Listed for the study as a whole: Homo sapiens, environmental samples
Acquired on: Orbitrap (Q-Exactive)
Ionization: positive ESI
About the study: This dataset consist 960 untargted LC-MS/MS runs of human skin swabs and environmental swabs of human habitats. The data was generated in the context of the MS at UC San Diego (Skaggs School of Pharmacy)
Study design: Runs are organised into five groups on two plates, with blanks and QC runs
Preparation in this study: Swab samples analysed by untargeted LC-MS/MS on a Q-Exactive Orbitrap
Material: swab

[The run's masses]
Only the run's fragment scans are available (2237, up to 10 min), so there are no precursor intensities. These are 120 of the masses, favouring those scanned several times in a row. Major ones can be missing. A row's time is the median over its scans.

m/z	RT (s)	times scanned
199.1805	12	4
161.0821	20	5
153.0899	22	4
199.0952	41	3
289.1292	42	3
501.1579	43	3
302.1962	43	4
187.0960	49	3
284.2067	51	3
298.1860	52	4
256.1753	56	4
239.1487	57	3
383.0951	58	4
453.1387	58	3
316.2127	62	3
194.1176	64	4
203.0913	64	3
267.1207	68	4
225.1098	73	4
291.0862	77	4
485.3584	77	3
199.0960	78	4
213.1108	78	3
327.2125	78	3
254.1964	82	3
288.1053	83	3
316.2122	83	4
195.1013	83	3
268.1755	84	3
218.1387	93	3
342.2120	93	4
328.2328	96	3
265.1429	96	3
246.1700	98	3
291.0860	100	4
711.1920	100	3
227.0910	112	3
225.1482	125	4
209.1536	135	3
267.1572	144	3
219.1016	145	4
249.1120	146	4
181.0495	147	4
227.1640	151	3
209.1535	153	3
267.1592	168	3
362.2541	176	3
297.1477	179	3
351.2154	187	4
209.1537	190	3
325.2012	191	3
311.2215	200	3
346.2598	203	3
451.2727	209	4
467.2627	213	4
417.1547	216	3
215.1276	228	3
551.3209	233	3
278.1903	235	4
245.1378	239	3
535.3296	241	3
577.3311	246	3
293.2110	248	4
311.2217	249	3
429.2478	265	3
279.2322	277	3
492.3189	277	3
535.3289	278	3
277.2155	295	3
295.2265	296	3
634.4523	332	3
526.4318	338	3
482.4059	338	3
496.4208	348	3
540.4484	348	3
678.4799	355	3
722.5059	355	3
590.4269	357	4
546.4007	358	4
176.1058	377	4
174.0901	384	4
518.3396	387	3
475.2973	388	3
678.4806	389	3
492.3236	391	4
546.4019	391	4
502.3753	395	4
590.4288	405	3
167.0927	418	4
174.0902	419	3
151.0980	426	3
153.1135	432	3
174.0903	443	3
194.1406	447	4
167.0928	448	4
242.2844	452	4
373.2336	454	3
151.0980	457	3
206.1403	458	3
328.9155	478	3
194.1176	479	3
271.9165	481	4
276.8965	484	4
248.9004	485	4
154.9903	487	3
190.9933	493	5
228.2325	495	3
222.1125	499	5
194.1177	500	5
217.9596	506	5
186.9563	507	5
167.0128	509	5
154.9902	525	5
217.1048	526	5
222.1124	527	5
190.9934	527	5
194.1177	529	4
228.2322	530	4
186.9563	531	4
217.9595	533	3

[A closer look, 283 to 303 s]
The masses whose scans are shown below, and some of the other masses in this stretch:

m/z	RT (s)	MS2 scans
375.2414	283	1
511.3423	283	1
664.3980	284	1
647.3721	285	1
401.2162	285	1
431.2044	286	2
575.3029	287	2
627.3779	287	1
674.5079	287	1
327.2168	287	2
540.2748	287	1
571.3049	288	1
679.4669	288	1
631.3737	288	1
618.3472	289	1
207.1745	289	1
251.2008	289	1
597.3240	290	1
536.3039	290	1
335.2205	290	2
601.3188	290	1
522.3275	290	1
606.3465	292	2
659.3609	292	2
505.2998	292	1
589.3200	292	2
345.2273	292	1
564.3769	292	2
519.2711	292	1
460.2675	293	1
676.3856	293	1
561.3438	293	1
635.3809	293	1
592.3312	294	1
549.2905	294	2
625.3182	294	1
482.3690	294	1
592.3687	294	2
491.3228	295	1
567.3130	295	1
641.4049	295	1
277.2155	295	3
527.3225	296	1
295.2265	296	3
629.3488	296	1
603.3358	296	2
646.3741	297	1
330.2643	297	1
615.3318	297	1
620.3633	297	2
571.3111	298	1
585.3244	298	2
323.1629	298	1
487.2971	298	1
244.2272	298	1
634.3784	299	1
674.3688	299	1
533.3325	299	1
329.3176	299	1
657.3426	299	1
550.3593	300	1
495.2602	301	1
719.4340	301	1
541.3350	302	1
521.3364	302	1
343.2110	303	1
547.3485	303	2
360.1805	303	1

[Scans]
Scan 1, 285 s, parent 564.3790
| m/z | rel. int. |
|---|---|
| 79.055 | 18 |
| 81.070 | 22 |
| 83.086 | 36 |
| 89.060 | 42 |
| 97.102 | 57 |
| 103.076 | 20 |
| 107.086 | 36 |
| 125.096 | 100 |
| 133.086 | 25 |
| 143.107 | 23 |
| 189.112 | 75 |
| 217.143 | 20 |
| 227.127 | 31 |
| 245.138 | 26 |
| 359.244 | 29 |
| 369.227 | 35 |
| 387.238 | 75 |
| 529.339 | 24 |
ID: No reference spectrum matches. No formula scored well. By mass alone: 143.107 C8H15O2+, 107.086 C8H11+, 103.076 C5H11O2+, 97.102 C7H13+, 89.060 C4H9O2+, 83.086 C6H11+, 81.070 C6H9+, 79.055 C6H7+.

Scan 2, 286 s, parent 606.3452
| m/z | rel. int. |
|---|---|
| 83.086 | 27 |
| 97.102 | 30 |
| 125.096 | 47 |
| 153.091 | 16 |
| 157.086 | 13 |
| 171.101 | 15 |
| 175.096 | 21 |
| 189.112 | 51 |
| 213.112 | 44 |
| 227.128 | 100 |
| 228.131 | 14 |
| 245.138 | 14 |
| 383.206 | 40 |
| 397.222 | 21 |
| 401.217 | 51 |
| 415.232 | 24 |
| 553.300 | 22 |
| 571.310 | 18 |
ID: Tentative composition C29H52NO12+.
Assigned peaks: m/z 83.086 C6H11+; m/z 97.102 C7H13+; m/z 153.091 C9H13O2+; m/z 157.086 C8H13O3+; m/z 171.101 C9H15O3+; m/z 175.096 C8H15O4+; m/z 189.112 C9H17O4+; m/z 213.112 C11H17O4+; m/z 227.128 C12H19O4+; m/z 245.138 C12H21O5+; m/z 383.206 C20H31O7+; m/z 397.222 C21H33O7+; m/z 401.217 C20H33O8+; m/z 415.232 C21H35O8+ (loss of C8H17NO4); m/z 553.300 C29H45O10+ (loss of 2 H2O + NH3); m/z 571.310 C29H47O11+ (loss of H2O + NH3)

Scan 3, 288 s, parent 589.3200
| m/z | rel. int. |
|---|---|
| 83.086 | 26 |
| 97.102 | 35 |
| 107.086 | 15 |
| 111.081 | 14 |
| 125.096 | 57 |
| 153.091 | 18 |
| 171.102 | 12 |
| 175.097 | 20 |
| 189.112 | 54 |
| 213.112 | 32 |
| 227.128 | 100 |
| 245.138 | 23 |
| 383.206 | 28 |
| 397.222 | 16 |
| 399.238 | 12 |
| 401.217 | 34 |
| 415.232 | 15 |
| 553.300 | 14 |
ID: Tentative composition C29H49O12+.
Assigned peaks: m/z 83.086 C6H11+; m/z 97.102 C7H13+; m/z 107.086 C8H11+; m/z 111.081 C7H11O+; m/z 153.091 C9H13O2+; m/z 171.102 C9H15O3+; m/z 175.097 C8H15O4+; m/z 189.112 C9H17O4+; m/z 213.112 C11H17O4+; m/z 227.128 C12H19O4+; m/z 245.138 C12H21O5+; m/z 383.206 C20H31O7+; m/z 397.222 C21H33O7+ (loss of C8H16O5); m/z 399.238 C21H35O7+ (loss of C8H14O5); m/z 401.217 C20H33O8+ (loss of C9H16O4); m/z 415.232 C21H35O8+ (loss of C8H14O4); m/z 553.300 C29H45O10+ (loss of 2 H2O)

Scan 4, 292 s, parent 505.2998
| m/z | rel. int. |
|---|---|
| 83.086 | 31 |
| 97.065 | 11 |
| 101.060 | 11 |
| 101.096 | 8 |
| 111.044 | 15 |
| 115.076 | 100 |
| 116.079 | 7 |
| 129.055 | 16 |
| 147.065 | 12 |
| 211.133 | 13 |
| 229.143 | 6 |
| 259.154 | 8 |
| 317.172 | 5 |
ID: Tentative composition C25H45O10+. Another ion of the same compound would help confirm this. (p = 0.77).
Assigned peaks: m/z 83.086 C6H11+; m/z 97.065 C6H9O+; m/z 101.060 C5H9O2+; m/z 101.096 C6H13O+; m/z 111.044 C6H7O2+; m/z 115.076 C6H11O2+; m/z 129.055 C6H9O3+; m/z 147.065 C6H11O4+; m/z 211.133 C12H19O3+; m/z 229.143 C12H21O4+; m/z 259.154 C13H23O5+

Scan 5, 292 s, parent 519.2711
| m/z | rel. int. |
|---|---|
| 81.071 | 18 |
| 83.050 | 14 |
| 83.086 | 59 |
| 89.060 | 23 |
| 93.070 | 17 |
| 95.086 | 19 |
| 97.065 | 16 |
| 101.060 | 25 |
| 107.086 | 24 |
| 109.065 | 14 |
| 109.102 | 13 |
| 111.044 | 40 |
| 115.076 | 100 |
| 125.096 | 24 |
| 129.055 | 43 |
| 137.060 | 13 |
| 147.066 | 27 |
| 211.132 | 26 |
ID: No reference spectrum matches. Ranked ion formulas (unconfirmed): C25H44O9P+, score 0.60. The first would be C25H43O9P as [M+H]+. Under C25H44O9P+: fragment formulas: 211.132 C12H19O3+, 147.066 C6H11O4+, 137.060 C8H9O2+, 129.055 C6H9O3+, 115.076 C6H11O2+, 111.044 C6H7O2+, 109.102 C8H13+, 109.065 C7H9O+, 107.086 C8H11+, 101.060 C5H9O2+, 97.065 C6H9O+, 95.086 C7H11+, 93.070 C7H9+, 89.060 C4H9O2+, 83.086 C6H11+, 83.050 C5H7O+, 81.071 C6H9+.

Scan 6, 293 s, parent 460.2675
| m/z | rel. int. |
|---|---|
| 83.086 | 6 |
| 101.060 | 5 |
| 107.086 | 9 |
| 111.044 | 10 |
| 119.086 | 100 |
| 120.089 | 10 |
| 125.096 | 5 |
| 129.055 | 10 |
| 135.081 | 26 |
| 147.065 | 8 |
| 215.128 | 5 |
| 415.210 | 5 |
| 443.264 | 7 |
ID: Tentative composition C25H35N5NaO2+. This scan alone may not settle the call. (p = 0.83).
Assigned peaks: m/z 83.086 C6H11+; m/z 101.060 C5H9O2+; m/z 107.086 C8H11+; m/z 111.044 C6H7O2+; m/z 119.086 C9H11+; m/z 215.128 C10H16N4Na+; m/z 415.210 C23H28N4NaO2+ (loss of C2H7N)

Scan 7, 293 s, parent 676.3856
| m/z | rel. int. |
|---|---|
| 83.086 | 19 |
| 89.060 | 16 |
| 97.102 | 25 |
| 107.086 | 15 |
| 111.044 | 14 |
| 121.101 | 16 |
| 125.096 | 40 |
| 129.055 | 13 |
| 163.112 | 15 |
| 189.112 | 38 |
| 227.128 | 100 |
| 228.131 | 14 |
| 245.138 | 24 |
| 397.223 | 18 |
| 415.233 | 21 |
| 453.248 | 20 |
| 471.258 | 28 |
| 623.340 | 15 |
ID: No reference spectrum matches. No formula scored well. By mass alone: 163.112 C11H15O+, 129.055 C6H9O3+, 121.101 C9H13+, 111.044 C6H7O2+, 107.086 C8H11+, 97.102 C7H13+, 89.060 C4H9O2+, 83.086 C6H11+.

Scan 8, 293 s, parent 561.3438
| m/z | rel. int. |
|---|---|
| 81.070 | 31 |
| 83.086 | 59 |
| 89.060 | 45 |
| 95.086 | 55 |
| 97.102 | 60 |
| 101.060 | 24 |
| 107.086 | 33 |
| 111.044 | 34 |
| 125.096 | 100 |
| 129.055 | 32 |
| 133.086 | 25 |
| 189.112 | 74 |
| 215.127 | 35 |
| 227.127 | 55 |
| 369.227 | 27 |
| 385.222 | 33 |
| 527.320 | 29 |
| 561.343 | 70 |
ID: Tentative composition C32H49O8+. This scan alone may not settle the call. (p = 0.54).
Assigned peaks: m/z 81.070 C6H9+; m/z 83.086 C6H11+; m/z 95.086 C7H11+; m/z 97.102 C7H13+; m/z 101.060 C5H9O2+; m/z 107.086 C8H11+; m/z 111.044 C6H7O2+; m/z 129.055 C6H9O3+; m/z 189.112 C9H17O4+; m/z 215.127 C11H19O4+; m/z 227.127 C12H19O4+; m/z 369.227 C20H33O6+ (loss of C12H16O2); m/z 385.222 C20H33O7+ (loss of C12H16O); m/z 561.343 C32H49O8+ (precursor)

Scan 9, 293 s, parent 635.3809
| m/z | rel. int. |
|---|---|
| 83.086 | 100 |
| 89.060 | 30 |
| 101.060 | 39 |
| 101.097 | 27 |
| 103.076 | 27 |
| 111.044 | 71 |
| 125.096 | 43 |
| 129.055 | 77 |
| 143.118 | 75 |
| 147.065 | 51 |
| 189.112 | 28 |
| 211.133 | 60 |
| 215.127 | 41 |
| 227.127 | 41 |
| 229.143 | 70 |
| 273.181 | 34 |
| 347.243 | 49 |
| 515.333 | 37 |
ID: Tentative composition C35H55O10+. (p = 0.53).
Assigned peaks: m/z 83.086 C6H11+; m/z 101.060 C5H9O2+; m/z 101.097 C6H13O+; m/z 103.076 C5H11O2+; m/z 111.044 C6H7O2+; m/z 129.055 C6H9O3+; m/z 147.065 C6H11O4+; m/z 189.112 C9H17O4+; m/z 211.133 C12H19O3+; m/z 215.127 C11H19O4+; m/z 227.127 C12H19O4+; m/z 229.143 C12H21O4+; m/z 347.243 C18H35O6+

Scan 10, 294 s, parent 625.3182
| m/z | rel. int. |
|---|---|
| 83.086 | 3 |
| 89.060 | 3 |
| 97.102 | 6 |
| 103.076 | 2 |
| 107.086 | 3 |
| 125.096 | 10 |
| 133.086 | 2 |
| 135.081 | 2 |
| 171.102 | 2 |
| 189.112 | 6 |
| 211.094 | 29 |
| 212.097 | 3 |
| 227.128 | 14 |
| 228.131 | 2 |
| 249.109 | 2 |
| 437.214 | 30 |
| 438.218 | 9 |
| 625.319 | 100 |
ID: Tentative composition C30H50NaO12+.
Assigned peaks: m/z 83.086 C6H11+; m/z 89.060 C4H9O2+; m/z 97.102 C7H13+; m/z 103.076 C5H11O2+; m/z 107.086 C8H11+; m/z 171.102 C9H15O3+; m/z 189.112 C9H17O4+; m/z 211.094 C9H16NaO4+; m/z 227.128 C12H19O4+; m/z 249.109 C12H18NaO4+; m/z 437.214 C21H34NaO8+ (loss of C9H16O4); m/z 625.319 C30H50NaO12+ (precursor)

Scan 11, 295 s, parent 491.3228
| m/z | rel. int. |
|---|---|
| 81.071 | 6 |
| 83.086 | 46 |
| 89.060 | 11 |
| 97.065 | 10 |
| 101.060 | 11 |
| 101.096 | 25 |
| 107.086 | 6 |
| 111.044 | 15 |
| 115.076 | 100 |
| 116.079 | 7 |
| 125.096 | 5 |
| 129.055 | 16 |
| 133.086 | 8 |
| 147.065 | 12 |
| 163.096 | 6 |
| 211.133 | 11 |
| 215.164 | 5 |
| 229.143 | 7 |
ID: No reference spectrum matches. Ranked ion formulas (unconfirmed): C25H47O9+, score 0.21. By mass alone: 129.055 C6H9O3+, 115.076 C6H11O2+, 111.044 C6H7O2+, 107.086 C8H11+, 101.096 C6H13O+, 101.060 C5H9O2+, 97.065 C6H9O+, 89.060 C4H9O2+, 83.086 C6H11+, 81.071 C6H9+.

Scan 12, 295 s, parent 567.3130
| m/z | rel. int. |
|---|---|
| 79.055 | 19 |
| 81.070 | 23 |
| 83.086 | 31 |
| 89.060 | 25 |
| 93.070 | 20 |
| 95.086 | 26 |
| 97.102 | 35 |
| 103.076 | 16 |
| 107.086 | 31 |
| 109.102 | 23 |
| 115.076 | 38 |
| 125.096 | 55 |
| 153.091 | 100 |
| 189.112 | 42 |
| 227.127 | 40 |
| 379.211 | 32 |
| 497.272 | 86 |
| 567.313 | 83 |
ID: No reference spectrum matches. Ranked ion formulas (unconfirmed): C28H48NaO10+, score 0.44; C25H47N2O12+, score 0.26. By mass alone: 115.076 C6H11O2+, 109.102 C8H13+, 107.086 C8H11+, 103.076 C5H11O2+, 97.102 C7H13+, 95.086 C7H11+, 93.070 C7H9+, 89.060 C4H9O2+, 83.086 C6H11+, 81.070 C6H9+, 79.055 C6H7+.

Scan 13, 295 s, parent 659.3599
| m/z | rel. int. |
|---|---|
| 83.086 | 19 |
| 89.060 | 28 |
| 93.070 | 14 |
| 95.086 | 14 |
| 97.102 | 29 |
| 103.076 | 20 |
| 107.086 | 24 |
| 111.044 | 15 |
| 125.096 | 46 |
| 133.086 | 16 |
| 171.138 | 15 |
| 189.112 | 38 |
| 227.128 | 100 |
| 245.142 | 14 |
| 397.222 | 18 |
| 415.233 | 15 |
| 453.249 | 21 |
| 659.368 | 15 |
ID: Tentative composition C31H56NaO13+. The call may need more than this one scan. (p = 0.65).
Assigned peaks: m/z 83.086 C6H11+; m/z 89.060 C4H9O2+; m/z 93.070 C7H9+; m/z 95.086 C7H11+; m/z 97.102 C7H13+; m/z 103.076 C5H11O2+; m/z 107.086 C8H11+; m/z 111.044 C6H7O2+; m/z 171.138 C10H19O2+; m/z 189.112 C9H17O4+; m/z 227.128 C12H19O4+; m/z 397.222 C21H33O7+; m/z 415.233 C21H35O8+; m/z 659.368 C31H56NaO13+ (precursor)

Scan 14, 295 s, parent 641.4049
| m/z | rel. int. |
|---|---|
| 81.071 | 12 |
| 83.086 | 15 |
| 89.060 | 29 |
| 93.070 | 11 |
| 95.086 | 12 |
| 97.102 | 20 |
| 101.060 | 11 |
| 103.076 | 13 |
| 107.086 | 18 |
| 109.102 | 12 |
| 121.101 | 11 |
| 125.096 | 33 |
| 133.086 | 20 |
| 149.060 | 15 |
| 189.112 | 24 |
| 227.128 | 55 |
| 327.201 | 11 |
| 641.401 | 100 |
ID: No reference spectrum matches. Ranked ion formulas (unconfirmed): C38H57O8+, score 0.70. The first would be C38H56O8 as [M+H]+. Under C38H57O8+: fragments: 327.201 C14H31O8+, 227.128 C12H19O4+, 189.112 C9H17O4+, 149.060 C9H9O2+, 121.101 C9H13+, 109.102 C8H13+, 107.086 C8H11+, 103.076 C5H11O2+, 101.060 C5H9O2+, 97.102 C7H13+, 95.086 C7H11+, 93.070 C7H9+, 83.086 C6H11+, 81.071 C6H9+.

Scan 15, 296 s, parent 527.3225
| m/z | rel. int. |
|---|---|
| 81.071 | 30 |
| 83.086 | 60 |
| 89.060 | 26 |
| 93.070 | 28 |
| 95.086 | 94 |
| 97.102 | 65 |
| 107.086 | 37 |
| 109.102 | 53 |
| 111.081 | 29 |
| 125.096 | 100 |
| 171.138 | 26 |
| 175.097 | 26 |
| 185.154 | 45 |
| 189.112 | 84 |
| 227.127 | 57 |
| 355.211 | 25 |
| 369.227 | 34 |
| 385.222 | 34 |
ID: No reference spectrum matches. Ranked ion formulas (unconfirmed): C28H47O9+, score 0.58. Under C28H47O9+: peaks explained: 385.222 C20H33O7+, 369.227 C20H33O6+, 355.211 C19H31O6+, 227.127 C12H19O4+, 189.112 C9H17O4+, 185.154 C11H21O2+, 175.097 C8H15O4+, 171.138 C10H19O2+, 111.081 C7H11O+, 109.102 C8H13+, 107.086 C8H11+, 97.102 C7H13+, 95.086 C7H11+, 93.070 C7H9+, 89.060 C4H9O2+, 83.086 C6H11+, 81.071 C6H9+.

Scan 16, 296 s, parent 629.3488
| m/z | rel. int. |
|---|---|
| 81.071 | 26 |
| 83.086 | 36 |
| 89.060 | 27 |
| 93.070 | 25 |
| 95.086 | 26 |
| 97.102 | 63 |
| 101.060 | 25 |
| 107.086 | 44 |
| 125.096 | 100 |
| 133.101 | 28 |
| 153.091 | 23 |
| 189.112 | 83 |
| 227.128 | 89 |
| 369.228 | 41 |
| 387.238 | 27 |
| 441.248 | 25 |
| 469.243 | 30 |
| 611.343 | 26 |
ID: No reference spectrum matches. Ranked ion formulas (unconfirmed): C30H54NaO12+, score 0.08. By mass alone: 107.086 C8H11+, 101.060 C5H9O2+, 97.102 C7H13+, 95.086 C7H11+, 93.070 C7H9+, 89.060 C4H9O2+, 83.086 C6H11+, 81.071 C6H9+.

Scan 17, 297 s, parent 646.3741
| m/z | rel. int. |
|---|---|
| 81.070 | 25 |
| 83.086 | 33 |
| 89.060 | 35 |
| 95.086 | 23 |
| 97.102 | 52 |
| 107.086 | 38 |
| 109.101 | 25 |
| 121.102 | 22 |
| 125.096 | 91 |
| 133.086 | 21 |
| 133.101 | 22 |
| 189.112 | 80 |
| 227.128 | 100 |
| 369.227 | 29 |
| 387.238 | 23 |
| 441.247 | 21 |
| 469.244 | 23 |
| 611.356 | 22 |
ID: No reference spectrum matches. No formula scored well. By mass alone: 121.102 C9H13+, 109.101 C8H13+, 107.086 C8H11+, 97.102 C7H13+, 95.086 C7H11+, 89.060 C4H9O2+, 83.086 C6H11+, 81.070 C6H9+.

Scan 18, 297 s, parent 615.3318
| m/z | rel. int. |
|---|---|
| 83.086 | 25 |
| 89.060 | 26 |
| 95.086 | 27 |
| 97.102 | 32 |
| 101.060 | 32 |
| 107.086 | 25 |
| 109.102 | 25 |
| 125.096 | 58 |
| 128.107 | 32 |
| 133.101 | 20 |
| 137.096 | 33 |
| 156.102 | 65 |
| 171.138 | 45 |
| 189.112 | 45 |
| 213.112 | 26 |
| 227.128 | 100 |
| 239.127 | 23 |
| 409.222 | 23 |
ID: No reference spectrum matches. No formula scored well. By mass alone: 156.102 C8H14NO2+, 137.096 C9H13O+, 128.107 C7H14NO+, 109.102 C8H13+, 107.086 C8H11+, 101.060 C5H9O2+, 97.102 C7H13+, 95.086 C7H11+, 89.060 C4H9O2+, 83.086 C6H11+.

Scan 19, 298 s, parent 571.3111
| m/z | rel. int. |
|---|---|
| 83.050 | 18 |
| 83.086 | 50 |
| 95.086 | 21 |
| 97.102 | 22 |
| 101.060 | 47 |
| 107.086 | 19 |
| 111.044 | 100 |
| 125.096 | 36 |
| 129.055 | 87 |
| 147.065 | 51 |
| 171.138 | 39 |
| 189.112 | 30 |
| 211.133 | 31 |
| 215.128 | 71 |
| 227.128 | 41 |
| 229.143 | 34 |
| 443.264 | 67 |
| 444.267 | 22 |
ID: Tentative composition C29H47O11+. This scan alone may not settle the call. (p = 0.70).
Assigned peaks: m/z 83.050 C5H7O+; m/z 83.086 C6H11+; m/z 95.086 C7H11+; m/z 97.102 C7H13+; m/z 101.060 C5H9O2+; m/z 107.086 C8H11+; m/z 111.044 C6H7O2+; m/z 129.055 C6H9O3+; m/z 147.065 C6H11O4+; m/z 171.138 C10H19O2+; m/z 189.112 C9H17O4+; m/z 211.133 C12H19O3+; m/z 215.128 C11H19O4+; m/z 227.128 C12H19O4+; m/z 229.143 C12H21O4+; m/z 443.264 C23H39O8+ (loss of C6H8O3)

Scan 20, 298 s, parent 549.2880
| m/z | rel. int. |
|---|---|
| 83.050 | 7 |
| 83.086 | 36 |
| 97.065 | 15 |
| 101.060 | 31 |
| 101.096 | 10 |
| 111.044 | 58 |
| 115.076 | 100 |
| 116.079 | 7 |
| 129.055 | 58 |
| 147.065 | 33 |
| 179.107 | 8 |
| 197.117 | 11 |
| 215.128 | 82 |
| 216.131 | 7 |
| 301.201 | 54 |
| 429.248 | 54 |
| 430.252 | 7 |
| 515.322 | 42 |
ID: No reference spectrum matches. Ranked ion formulas (unconfirmed): C30H45O7S+, score 0.67; C26H45O12+, score 0.15. The first would be C30H44O7S as [M+H]+. Under C30H45O7S+: assigned ions: 429.248 C26H37O3S+, 301.201 C16H29O5+, 215.128 C11H19O4+, 197.117 C11H17O3+, 179.107 C11H15O2+, 147.065 C6H11O4+, 129.055 C6H9O3+, 115.076 C6H11O2+, 111.044 C6H7O2+, 101.096 C6H13O+, 101.060 C5H9O2+, 97.065 C6H9O+, 83.086 C6H11+, 83.050 C5H7O+.

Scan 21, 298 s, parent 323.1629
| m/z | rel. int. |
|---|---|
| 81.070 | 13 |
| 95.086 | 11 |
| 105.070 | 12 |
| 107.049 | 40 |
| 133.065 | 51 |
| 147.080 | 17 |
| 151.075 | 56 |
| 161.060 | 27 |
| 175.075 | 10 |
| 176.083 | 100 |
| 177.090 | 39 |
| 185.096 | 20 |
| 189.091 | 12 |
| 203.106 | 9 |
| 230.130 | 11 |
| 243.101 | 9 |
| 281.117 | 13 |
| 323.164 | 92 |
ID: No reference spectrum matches. Ranked ion formulas (unconfirmed): C21H23O3+, score 0.57. Under C21H23O3+: assigned product ions: 281.117 C18H17O3+, 243.101 C15H15O3+, 203.106 C13H15O2+, 189.091 C12H13O2+, 185.096 C13H13O+, 177.090 C11H13O2+, 175.075 C11H11O2+, 161.060 C10H9O2+, 151.075 C9H11O2+, 147.080 C10H11O+, 133.065 C9H9O+, 107.049 C7H7O+, 105.070 C8H9+, 95.086 C7H11+, 81.070 C6H9+. Neutral losses: C3H6 to 281.117.

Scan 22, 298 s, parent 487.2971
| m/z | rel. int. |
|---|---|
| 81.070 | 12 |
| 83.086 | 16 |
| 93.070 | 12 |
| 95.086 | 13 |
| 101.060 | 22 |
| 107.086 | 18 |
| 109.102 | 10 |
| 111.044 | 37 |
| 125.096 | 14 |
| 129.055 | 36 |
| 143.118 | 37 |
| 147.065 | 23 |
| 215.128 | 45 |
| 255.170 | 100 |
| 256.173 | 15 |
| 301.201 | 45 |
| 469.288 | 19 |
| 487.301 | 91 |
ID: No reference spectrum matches. No formula scored well. Neutral losses: H2O to 469.288. By mass alone: 129.055 C6H9O3+, 111.044 C6H7O2+, 109.102 C8H13+, 107.086 C8H11+, 101.060 C5H9O2+, 95.086 C7H11+, 93.070 C7H9+, 83.086 C6H11+, 81.070 C6H9+.

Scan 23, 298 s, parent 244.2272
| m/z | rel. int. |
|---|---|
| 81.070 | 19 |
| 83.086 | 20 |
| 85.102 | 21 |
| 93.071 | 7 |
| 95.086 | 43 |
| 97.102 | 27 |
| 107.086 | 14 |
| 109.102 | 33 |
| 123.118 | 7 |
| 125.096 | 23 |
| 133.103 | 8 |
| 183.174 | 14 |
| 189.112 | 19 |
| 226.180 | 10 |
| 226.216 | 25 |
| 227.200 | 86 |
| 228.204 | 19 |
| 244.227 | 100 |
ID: Tentatively N-(3-hydroxypropyl)undecanamide, CCCCCCCCCCC(=O)NCCCO or a related isomer (C14H29NO2, [M+H]+). (p = 0.52).
Assigned peaks: m/z 81.070 C6H9+; m/z 83.086 C6H11+ (loss of C8H19NO2); m/z 85.102 C6H13+ (loss of C8H17NO2); m/z 95.086 C7H11+; m/z 97.102 C7H13+ (loss of C7H17NO2); m/z 107.086 C8H11+; m/z 109.102 C8H13+; m/z 183.174 C12H23O+ (loss of C2H7NO); m/z 226.216 C14H28NO+ (loss of H2O); m/z 227.200 C14H27O2+ (loss of NH3); m/z 244.227 C14H30NO2+ (precursor)

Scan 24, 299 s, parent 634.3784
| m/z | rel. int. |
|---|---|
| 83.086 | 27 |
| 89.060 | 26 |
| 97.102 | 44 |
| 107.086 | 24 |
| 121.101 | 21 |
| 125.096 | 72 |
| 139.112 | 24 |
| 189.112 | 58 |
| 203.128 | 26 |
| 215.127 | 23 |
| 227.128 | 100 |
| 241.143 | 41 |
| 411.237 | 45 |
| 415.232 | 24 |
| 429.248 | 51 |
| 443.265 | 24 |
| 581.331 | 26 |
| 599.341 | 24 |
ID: Tentative composition C31H56NO12+.
Assigned peaks: m/z 83.086 C6H11+; m/z 89.060 C4H9O2+; m/z 97.102 C7H13+; m/z 107.086 C8H11+; m/z 121.101 C9H13+; m/z 139.112 C9H15O+; m/z 189.112 C9H17O4+; m/z 203.128 C10H19O4+; m/z 215.127 C11H19O4+; m/z 227.128 C12H19O4+; m/z 241.143 C13H21O4+; m/z 411.237 C22H35O7+; m/z 415.232 C21H35O8+; m/z 429.248 C22H37O8+; m/z 443.265 C23H39O8+ (loss of C8H17NO4); m/z 581.331 C31H49O10+ (loss of 2 H2O + NH3); m/z 599.341 C31H51O11+ (loss of H2O + NH3)

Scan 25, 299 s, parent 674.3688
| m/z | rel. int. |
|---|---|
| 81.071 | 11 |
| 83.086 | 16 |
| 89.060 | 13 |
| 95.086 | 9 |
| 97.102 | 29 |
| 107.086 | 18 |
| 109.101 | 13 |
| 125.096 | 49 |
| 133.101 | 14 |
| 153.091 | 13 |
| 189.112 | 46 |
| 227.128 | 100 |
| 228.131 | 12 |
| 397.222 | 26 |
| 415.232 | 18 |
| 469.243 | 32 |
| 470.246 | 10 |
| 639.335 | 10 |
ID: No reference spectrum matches. No formula scored well. Neutral losses: H2O + NH3 to 639.335. By mass alone: 109.101 C8H13+, 107.086 C8H11+, 97.102 C7H13+, 95.086 C7H11+, 89.060 C4H9O2+, 83.086 C6H11+, 81.071 C6H9+.

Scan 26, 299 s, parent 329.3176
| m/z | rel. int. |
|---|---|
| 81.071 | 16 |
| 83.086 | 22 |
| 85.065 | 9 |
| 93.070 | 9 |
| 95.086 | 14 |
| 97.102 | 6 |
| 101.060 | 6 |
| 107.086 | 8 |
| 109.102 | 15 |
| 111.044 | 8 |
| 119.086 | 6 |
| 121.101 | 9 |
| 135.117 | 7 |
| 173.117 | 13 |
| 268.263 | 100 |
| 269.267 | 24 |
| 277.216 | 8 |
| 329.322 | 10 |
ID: Tentative composition C19H41N2O2+. This scan alone may not settle the call. (p = 0.75).
Assigned peaks: m/z 81.071 C6H9+; m/z 83.086 C6H11+; m/z 85.065 C5H9O+; m/z 93.070 C7H9+; m/z 95.086 C7H11+; m/z 97.102 C7H13+; m/z 101.060 C5H9O2+; m/z 107.086 C8H11+; m/z 109.102 C8H13+; m/z 111.044 C6H7O2+; m/z 119.086 C9H11+; m/z 121.101 C9H13+; m/z 135.117 C10H15+; m/z 268.263 C17H34NO+ (loss of C2H7NO)
Structure candidates for C19H40N2O2 [M+H]+, most likely first: 32% N,N-dimethyl-3-(tetradecanoylamino)propan-1-amine oxide, CCCCCCCCCCCCCC(=O)NCCC[N+](C)(C)[O-]; 68% none of these

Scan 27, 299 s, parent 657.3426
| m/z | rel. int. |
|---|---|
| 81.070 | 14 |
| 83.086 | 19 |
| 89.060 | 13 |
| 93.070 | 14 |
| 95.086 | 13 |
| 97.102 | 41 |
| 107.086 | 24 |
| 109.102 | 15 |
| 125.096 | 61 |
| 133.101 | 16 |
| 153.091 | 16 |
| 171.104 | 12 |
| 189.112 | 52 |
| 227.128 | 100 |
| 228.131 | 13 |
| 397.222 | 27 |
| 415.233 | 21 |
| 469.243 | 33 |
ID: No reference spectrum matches. No formula scored well. By mass alone: 109.102 C8H13+, 107.086 C8H11+, 97.102 C7H13+, 95.086 C7H11+, 93.070 C7H9+, 89.060 C4H9O2+, 83.086 C6H11+, 81.070 C6H9+.

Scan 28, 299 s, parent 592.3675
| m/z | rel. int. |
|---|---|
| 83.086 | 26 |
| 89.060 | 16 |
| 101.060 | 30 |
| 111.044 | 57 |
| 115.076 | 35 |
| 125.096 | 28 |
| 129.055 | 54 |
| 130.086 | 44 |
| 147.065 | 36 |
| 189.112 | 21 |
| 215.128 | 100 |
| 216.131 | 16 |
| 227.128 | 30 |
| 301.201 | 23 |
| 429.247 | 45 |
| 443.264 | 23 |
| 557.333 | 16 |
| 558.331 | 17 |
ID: Tentative composition C29H54NO11+. This scan alone may not settle the call. (p = 0.64).
Assigned peaks: m/z 83.086 C6H11+; m/z 89.060 C4H9O2+; m/z 101.060 C5H9O2+; m/z 111.044 C6H7O2+; m/z 115.076 C6H11O2+; m/z 129.055 C6H9O3+; m/z 147.065 C6H11O4+; m/z 189.112 C9H17O4+; m/z 215.128 C11H19O4+; m/z 227.128 C12H19O4+; m/z 301.201 C16H29O5+; m/z 429.247 C22H37O8+ (loss of C7H17NO3); m/z 443.264 C23H39O8+ (loss of C6H15NO3); m/z 557.333 C29H49O10+ (loss of H2O + NH3)

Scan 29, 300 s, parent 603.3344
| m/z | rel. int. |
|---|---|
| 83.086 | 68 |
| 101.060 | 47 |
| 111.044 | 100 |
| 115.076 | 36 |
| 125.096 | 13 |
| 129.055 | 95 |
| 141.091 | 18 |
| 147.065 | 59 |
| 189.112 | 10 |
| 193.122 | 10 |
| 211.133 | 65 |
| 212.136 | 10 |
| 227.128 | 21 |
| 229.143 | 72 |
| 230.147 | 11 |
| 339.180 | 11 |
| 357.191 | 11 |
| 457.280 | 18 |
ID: Tentative composition C30H51O12+. This scan alone may not settle the call. (p = 0.54).
Assigned peaks: m/z 83.086 C6H11+; m/z 101.060 C5H9O2+; m/z 111.044 C6H7O2+; m/z 115.076 C6H11O2+; m/z 129.055 C6H9O3+; m/z 141.091 C8H13O2+; m/z 147.065 C6H11O4+; m/z 189.112 C9H17O4+; m/z 193.122 C12H17O2+; m/z 211.133 C12H19O3+; m/z 227.128 C12H19O4+; m/z 229.143 C12H21O4+; m/z 339.180 C18H27O6+; m/z 357.191 C18H29O7+; m/z 457.280 C24H41O8+ (loss of C6H10O4)

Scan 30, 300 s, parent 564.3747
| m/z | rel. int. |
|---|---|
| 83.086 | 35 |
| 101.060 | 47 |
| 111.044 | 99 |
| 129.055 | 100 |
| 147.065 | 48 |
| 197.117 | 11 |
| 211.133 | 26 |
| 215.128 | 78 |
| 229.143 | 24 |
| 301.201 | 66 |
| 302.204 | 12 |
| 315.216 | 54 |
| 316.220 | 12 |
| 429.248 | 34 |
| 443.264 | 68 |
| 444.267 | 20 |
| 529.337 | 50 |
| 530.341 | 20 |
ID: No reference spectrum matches. No formula scored well. Neutral losses: H2O + NH3 to 529.337. By mass alone: 129.055 C6H9O3+, 111.044 C6H7O2+, 101.060 C5H9O2+, 83.086 C6H11+.

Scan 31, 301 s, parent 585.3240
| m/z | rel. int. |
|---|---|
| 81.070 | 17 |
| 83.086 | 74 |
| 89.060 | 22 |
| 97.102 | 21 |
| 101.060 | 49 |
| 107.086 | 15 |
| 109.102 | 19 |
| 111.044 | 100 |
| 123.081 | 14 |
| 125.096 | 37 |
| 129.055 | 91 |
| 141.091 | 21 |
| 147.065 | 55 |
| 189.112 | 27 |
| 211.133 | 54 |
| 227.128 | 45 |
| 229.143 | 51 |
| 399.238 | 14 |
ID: Tentative composition C30H49O11+. This scan alone may not settle the call. (p = 0.51).
Assigned peaks: m/z 81.070 C6H9+; m/z 83.086 C6H11+; m/z 89.060 C4H9O2+; m/z 97.102 C7H13+; m/z 101.060 C5H9O2+; m/z 107.086 C8H11+; m/z 109.102 C8H13+; m/z 111.044 C6H7O2+; m/z 129.055 C6H9O3+; m/z 141.091 C8H13O2+; m/z 147.065 C6H11O4+; m/z 189.112 C9H17O4+; m/z 211.133 C12H19O3+; m/z 227.128 C12H19O4+; m/z 229.143 C12H21O4+; m/z 399.238 C21H35O7+ (loss of C9H14O4)

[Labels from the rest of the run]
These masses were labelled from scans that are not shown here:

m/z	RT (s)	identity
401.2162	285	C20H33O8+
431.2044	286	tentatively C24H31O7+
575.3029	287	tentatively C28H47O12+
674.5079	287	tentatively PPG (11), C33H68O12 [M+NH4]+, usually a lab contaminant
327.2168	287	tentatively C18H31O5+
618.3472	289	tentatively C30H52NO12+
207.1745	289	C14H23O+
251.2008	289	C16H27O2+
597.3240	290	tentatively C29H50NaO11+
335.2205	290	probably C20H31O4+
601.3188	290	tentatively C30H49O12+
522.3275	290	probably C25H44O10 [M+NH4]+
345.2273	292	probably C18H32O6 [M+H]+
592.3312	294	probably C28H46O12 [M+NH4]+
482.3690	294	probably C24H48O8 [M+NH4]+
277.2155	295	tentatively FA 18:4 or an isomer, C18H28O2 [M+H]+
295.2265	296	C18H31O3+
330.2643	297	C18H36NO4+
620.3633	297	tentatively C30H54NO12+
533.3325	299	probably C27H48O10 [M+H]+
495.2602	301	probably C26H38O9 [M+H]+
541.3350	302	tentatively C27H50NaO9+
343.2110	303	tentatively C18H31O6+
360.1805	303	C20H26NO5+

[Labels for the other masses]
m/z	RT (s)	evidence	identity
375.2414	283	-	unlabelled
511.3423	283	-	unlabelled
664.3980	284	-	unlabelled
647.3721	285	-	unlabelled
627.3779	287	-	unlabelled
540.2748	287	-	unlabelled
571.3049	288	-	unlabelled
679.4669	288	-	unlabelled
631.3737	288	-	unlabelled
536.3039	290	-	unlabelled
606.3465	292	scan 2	tentatively C29H52NO12+
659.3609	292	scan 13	tentatively C31H56NaO13+
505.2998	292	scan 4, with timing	probably [M+H]+ of the molecule that gives 522.3275 (C25H44O10)
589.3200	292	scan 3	tentatively C29H49O12+
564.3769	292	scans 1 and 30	unlabelled
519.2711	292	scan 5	unlabelled
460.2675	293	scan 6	tentatively C25H35N5NaO2+
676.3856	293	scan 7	unlabelled
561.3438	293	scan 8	tentatively C32H49O8+
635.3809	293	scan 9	tentatively C35H55O10+
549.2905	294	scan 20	unlabelled
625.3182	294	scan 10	tentatively C30H50NaO12+
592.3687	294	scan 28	tentatively C29H54NO11+
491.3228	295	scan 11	unlabelled
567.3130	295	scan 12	unlabelled
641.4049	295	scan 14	unlabelled
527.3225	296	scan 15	unlabelled
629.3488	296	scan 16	unlabelled
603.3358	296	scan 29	tentatively C30H51O12+
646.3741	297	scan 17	unlabelled
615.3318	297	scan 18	unlabelled
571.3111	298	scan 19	tentatively C29H47O11+
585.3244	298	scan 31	tentatively C30H49O11+
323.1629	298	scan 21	unlabelled
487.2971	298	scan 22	unlabelled
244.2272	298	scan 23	tentatively N-(3-hydroxypropyl)undecanamide or an isomer, C14H29NO2 [M+H]+
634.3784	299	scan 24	tentatively C31H56NO12+
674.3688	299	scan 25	unlabelled
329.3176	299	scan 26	tentatively C19H41N2O2+
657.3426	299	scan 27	unlabelled
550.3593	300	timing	probably [M+NH4]+ of the molecule that gives 533.3325 (C27H48O10)
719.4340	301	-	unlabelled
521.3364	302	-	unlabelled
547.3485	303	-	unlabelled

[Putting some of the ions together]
- At 290 s, 2 masses probably come from one molecule, C25H44O10: 522.3275 [M+NH4]+ and 505.2998 [M+H]+.
- At 299 s, 2 masses probably come from one molecule, C27H48O10: 533.3325 [M+H]+ and 550.3593 [M+NH4]+.